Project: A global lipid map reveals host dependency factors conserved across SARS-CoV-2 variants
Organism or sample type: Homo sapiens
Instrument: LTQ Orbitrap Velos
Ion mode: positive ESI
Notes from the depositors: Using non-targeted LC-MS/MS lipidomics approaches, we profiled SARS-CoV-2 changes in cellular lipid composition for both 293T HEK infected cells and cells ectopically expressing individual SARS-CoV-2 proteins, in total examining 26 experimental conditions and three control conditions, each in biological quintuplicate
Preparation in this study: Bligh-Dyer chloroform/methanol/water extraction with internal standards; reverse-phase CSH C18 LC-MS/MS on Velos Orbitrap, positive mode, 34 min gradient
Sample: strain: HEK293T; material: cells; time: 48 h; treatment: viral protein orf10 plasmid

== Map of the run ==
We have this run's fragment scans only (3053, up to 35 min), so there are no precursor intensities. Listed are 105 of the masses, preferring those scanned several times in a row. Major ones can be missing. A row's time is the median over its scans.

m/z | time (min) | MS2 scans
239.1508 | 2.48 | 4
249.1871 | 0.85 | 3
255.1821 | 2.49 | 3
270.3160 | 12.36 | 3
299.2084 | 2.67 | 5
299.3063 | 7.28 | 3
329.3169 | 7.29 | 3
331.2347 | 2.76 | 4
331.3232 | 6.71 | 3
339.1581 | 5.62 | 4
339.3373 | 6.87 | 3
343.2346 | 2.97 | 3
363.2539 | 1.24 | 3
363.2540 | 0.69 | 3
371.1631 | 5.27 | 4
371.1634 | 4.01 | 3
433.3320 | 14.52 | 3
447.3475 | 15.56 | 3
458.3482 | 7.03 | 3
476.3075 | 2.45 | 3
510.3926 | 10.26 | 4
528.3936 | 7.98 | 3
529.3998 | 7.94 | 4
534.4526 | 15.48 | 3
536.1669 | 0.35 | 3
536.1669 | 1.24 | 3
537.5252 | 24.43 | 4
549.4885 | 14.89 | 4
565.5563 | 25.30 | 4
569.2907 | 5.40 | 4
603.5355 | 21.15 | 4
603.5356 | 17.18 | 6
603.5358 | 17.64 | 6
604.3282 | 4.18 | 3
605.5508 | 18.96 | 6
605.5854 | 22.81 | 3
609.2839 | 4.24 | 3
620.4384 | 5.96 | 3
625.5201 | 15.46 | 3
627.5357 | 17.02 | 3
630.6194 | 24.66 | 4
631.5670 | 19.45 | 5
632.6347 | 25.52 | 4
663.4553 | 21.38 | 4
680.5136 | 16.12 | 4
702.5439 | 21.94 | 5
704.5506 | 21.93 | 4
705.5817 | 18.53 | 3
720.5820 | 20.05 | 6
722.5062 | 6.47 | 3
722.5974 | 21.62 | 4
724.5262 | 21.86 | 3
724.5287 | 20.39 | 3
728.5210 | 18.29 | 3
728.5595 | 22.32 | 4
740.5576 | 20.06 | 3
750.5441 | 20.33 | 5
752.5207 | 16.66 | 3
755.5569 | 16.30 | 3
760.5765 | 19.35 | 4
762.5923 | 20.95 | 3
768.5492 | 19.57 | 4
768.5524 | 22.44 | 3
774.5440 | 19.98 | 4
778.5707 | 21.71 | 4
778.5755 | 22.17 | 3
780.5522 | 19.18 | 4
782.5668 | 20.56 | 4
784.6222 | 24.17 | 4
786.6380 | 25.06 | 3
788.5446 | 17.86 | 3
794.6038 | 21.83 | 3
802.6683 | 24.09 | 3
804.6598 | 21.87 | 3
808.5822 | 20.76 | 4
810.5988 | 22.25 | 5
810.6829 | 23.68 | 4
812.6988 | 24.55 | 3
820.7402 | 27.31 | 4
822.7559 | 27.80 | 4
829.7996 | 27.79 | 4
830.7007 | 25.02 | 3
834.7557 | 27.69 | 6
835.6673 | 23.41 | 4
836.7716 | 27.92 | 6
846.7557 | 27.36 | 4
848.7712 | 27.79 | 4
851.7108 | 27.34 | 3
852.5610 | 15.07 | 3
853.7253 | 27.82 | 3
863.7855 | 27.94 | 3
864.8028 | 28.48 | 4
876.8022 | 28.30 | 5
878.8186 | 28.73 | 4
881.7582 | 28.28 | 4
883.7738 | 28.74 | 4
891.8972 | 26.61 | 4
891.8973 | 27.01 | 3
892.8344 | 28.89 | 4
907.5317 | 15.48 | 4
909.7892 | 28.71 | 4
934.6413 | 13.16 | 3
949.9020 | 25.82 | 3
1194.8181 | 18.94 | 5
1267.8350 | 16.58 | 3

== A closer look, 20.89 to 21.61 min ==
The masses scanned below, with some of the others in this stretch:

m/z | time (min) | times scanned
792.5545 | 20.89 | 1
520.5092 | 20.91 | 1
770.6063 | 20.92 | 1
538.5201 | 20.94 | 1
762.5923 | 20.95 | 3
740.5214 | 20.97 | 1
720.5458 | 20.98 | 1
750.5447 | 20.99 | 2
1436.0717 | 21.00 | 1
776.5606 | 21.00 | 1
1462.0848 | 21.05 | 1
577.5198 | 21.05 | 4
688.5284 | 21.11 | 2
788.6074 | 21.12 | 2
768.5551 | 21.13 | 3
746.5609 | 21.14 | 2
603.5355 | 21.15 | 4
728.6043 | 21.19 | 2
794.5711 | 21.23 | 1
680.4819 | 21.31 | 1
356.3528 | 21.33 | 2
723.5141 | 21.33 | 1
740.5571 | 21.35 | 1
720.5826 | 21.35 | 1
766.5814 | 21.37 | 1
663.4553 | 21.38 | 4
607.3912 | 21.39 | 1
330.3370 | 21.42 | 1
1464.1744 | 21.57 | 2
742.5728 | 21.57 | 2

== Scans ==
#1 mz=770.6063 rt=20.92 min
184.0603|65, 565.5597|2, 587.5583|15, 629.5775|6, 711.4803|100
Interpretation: Tentative composition C44H85NO7P+. Some main peaks are unassigned, so the spectrum may be mixed.

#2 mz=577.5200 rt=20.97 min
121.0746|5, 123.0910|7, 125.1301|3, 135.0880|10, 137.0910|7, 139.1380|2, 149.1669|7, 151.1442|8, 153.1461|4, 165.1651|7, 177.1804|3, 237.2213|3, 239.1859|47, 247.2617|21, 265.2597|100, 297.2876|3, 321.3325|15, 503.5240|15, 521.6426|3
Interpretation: Tentative composition C37H69O4+. This scan alone may not settle the call. Some main peaks are unassigned, so the spectrum may be mixed.

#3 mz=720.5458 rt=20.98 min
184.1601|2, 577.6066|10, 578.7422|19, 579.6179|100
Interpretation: Tentative composition C39H77NO8P+. What was isolated is the M+2 isotope of that ion.

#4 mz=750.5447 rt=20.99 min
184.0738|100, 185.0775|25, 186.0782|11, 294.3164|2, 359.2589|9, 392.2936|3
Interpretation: Tentative composition C43H77NO7P+. Class: Glycerophospholipids.
Peak formulas, by exact mass: 184.0738 = C5H15NO4P+; 359.2589 = C23H35O3+

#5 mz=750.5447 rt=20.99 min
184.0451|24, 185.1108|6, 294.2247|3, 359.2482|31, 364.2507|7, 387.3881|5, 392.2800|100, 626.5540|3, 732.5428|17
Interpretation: Tentatively the lipid PE 38:4 (C43H78NO8P, [M+H-H2O]+). This scan alone may not settle the call.
Peak formulas, by exact mass: 392.2800 = C23H38NO4+

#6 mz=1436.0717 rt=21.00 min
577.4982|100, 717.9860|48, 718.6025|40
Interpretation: Tentative composition C78H153N2O16P2+. Another ion of the same compound would help confirm this. Some main peaks are unassigned, so the spectrum may be mixed.

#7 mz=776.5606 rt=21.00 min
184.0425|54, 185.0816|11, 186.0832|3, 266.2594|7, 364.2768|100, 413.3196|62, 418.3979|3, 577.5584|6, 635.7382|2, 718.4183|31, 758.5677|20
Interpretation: Tentative composition C45H79NO7P+.
Peak formulas, by exact mass: 185.0816 = C9H13O4+

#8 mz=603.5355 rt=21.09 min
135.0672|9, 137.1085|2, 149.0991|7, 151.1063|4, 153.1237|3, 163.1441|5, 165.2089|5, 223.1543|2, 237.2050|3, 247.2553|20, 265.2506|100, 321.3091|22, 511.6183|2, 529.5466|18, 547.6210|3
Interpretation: Composition C39H71O4+; not identified further. This scan alone may not settle the call.

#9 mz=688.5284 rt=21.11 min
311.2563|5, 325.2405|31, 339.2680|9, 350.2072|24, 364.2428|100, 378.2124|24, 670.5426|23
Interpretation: Tentative composition C38H75NO7P+. This scan alone may not settle the call.

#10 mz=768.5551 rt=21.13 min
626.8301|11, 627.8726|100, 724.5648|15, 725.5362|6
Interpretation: Tentative composition C43H79NO8P+. Some main peaks are unassigned, so the spectrum may be mixed.

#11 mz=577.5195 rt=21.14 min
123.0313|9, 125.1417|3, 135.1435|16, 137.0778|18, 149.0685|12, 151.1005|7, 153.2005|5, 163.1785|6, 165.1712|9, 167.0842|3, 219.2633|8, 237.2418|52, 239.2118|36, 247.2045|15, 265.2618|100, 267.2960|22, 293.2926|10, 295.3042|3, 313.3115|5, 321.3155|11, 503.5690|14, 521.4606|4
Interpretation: Composition C37H69O4+; not identified further. This scan alone may not settle the call. Some main peaks are unassigned, so the spectrum may be mixed.

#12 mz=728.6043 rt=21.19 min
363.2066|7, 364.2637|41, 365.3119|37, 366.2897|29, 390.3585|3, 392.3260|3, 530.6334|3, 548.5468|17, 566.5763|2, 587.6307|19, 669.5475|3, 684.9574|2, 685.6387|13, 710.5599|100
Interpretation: Tentative composition C42H82NO8+. This scan alone may not settle the call. Some main peaks are unassigned, so the spectrum may be mixed.

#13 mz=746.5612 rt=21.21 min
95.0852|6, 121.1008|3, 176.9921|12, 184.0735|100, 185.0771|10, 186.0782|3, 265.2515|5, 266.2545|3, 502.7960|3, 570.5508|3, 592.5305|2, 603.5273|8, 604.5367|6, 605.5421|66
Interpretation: Losses from the precursor: C2H8NO4P to 605.5421. Low-mass fragments fit 95.0852 C7H11+.

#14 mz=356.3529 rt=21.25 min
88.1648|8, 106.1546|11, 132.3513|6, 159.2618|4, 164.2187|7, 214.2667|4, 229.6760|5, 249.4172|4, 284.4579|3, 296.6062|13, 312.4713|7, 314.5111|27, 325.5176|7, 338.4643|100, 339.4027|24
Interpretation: Composition C22H46NO2+; not identified further. This scan alone may not settle the call. Some main peaks are unassigned, so the spectrum may be mixed.

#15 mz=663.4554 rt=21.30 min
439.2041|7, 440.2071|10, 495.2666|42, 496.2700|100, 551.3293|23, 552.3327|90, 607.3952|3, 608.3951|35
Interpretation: Likely Tris(2,4-di-tert-butylphenyl)phosphate, CC(C)(C)c1ccc(OP(=O)(Oc2ccc(C(C)(C)C)cc2C(C)(C)C)Oc2ccc(C(C)(C)C)cc2C(C)(C)C)c(C(C)(C)C)c1 (C42H63O4P, [M+H]+).

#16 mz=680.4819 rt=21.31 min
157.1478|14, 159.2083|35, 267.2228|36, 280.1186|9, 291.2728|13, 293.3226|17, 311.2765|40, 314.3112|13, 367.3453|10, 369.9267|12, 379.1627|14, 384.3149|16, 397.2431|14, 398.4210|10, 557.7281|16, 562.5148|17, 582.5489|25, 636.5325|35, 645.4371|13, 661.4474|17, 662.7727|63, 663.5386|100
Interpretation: Composition C42H67NO4P+; not identified further. Another ion of the same compound would help confirm this. Some main peaks are unassigned, so the spectrum may be mixed.

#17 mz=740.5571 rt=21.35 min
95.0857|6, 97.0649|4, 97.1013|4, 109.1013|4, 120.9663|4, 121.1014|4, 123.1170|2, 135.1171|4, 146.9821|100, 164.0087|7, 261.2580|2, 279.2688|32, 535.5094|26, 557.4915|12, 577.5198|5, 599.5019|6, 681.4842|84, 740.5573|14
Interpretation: C40H80NNaO7P+; most likely C40H80NO7P as [M+Na]+. No structure assigned. Class: Glycerophospholipids.
Peak formulas, by exact mass: 95.0857 = C7H11+; 109.1013 = C8H13+; 121.1014 = C9H13+; 135.1171 = C10H15+; 146.9821 = C2H5NaO4P+; 164.0087 = C2H8NNaO4P+; 279.2688 = C19H35O+; 535.5094 = C35H67O3+; 557.4915 = C35H66NaO3+; 681.4842 = C37H71NaO7P+ (loss of C3H9N); 740.5573 = C40H80NNaO7P+ (precursor)

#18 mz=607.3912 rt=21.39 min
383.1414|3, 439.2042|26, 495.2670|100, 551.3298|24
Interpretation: C38H56O4P+; most likely C38H55O4P as [M+H]+. No structure assigned. Class: Organic phosphoric acids and derivatives.
Ranked candidates for C38H55O4P [M+H]+: CC(C)(C)c1ccc(OP(=O)(Oc2ccc(C(C)(C)C)cc2C(C)(C)C)Oc2ccc(C(C)(C)C)cc2C(C)(C)C)cc1 (in silico) 16%; (2-tert-butylphenyl) bis(2,4-ditert-butylphenyl) phosphate, CC(C)(C)c1ccc(OP(=O)(Oc2ccccc2C(C)(C)C)Oc2ccc(C(C)(C)C)cc2C(C)(C)C)c(C(C)(C)C)c1 4%; none of these 80%
Peak formulas, by exact mass: 439.2042 = C26H32O4P+; 495.2670 = C30H40O4P+; 551.3298 = C34H48O4P+ (loss of C4H8)

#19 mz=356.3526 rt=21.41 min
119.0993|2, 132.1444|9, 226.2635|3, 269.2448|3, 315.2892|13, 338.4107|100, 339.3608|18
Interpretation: Composition C22H46NO2+; not identified further. Some main peaks are unassigned, so the spectrum may be mixed.

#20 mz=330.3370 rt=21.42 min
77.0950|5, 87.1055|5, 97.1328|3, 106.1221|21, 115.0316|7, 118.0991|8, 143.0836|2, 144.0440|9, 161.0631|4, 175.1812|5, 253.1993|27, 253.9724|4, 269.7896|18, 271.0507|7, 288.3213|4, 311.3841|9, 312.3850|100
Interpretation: Tentative composition C20H44NO2+. Some main peaks are unassigned, so the spectrum may be mixed.

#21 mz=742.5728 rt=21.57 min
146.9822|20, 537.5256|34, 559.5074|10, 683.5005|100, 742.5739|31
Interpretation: C40H82NNaO7P+; most likely C40H82NO7P as [M+Na]+. No structure assigned. Class: Glycerophospholipids.
Peak formulas, by exact mass: 146.9822 = C2H5NaO4P+; 537.5256 = C35H69O3+; 683.5005 = C37H73NaO7P+ (loss of C3H9N); 742.5739 = C40H82NNaO7P+ (precursor)

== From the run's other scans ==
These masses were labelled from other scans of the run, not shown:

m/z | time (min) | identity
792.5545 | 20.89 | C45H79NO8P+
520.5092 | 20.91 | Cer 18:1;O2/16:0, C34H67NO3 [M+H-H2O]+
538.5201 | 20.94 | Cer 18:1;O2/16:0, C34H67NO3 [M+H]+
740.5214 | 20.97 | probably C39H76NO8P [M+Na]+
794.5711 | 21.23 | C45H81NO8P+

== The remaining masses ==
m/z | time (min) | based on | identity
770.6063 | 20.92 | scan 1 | tentatively C44H85NO7P+ (the spectrum may be mixed)
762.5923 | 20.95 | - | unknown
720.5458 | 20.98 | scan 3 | perhaps an isotope peak of C39H77NO8P+
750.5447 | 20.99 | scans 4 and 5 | tentatively PE 38:4, C43H78NO8P [M+H-H2O]+
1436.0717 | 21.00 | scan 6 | tentatively C78H153N2O16P2+ (the spectrum may be mixed)
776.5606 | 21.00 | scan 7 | tentatively C45H79NO7P+
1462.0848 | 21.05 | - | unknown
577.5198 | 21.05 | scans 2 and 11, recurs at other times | tentatively C37H69O4+ (the spectrum may be mixed) (perhaps background, or a peak's tail)
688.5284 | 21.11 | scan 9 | tentatively C38H75NO7P+
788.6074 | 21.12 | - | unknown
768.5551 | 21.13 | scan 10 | tentatively C43H79NO8P+ (the spectrum may be mixed)
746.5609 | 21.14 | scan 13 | unknown
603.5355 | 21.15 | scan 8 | probably C39H71O4+
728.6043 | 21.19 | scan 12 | tentatively C42H82NO8+ (the spectrum may be mixed)
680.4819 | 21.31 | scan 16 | probably C42H67NO4P+ (the spectrum may be mixed)
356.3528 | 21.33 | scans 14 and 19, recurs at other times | probably C22H46NO2+ (the spectrum may be mixed) (perhaps background, or a peak's tail)
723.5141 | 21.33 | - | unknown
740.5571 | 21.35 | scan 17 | probably C40H80NO7P [M+Na]+
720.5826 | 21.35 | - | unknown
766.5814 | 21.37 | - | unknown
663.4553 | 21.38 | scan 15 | likely Tris(2,4-di-tert-butylphenyl)phosphate, C42H63O4P [M+H]+, usually a lab contaminant
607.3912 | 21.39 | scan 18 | probably C38H55O4P [M+H]+
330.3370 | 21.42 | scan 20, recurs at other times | tentatively C20H44NO2+ (the spectrum may be mixed) (perhaps background, or a peak's tail)
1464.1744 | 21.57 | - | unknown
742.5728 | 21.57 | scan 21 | probably C40H82NO7P [M+Na]+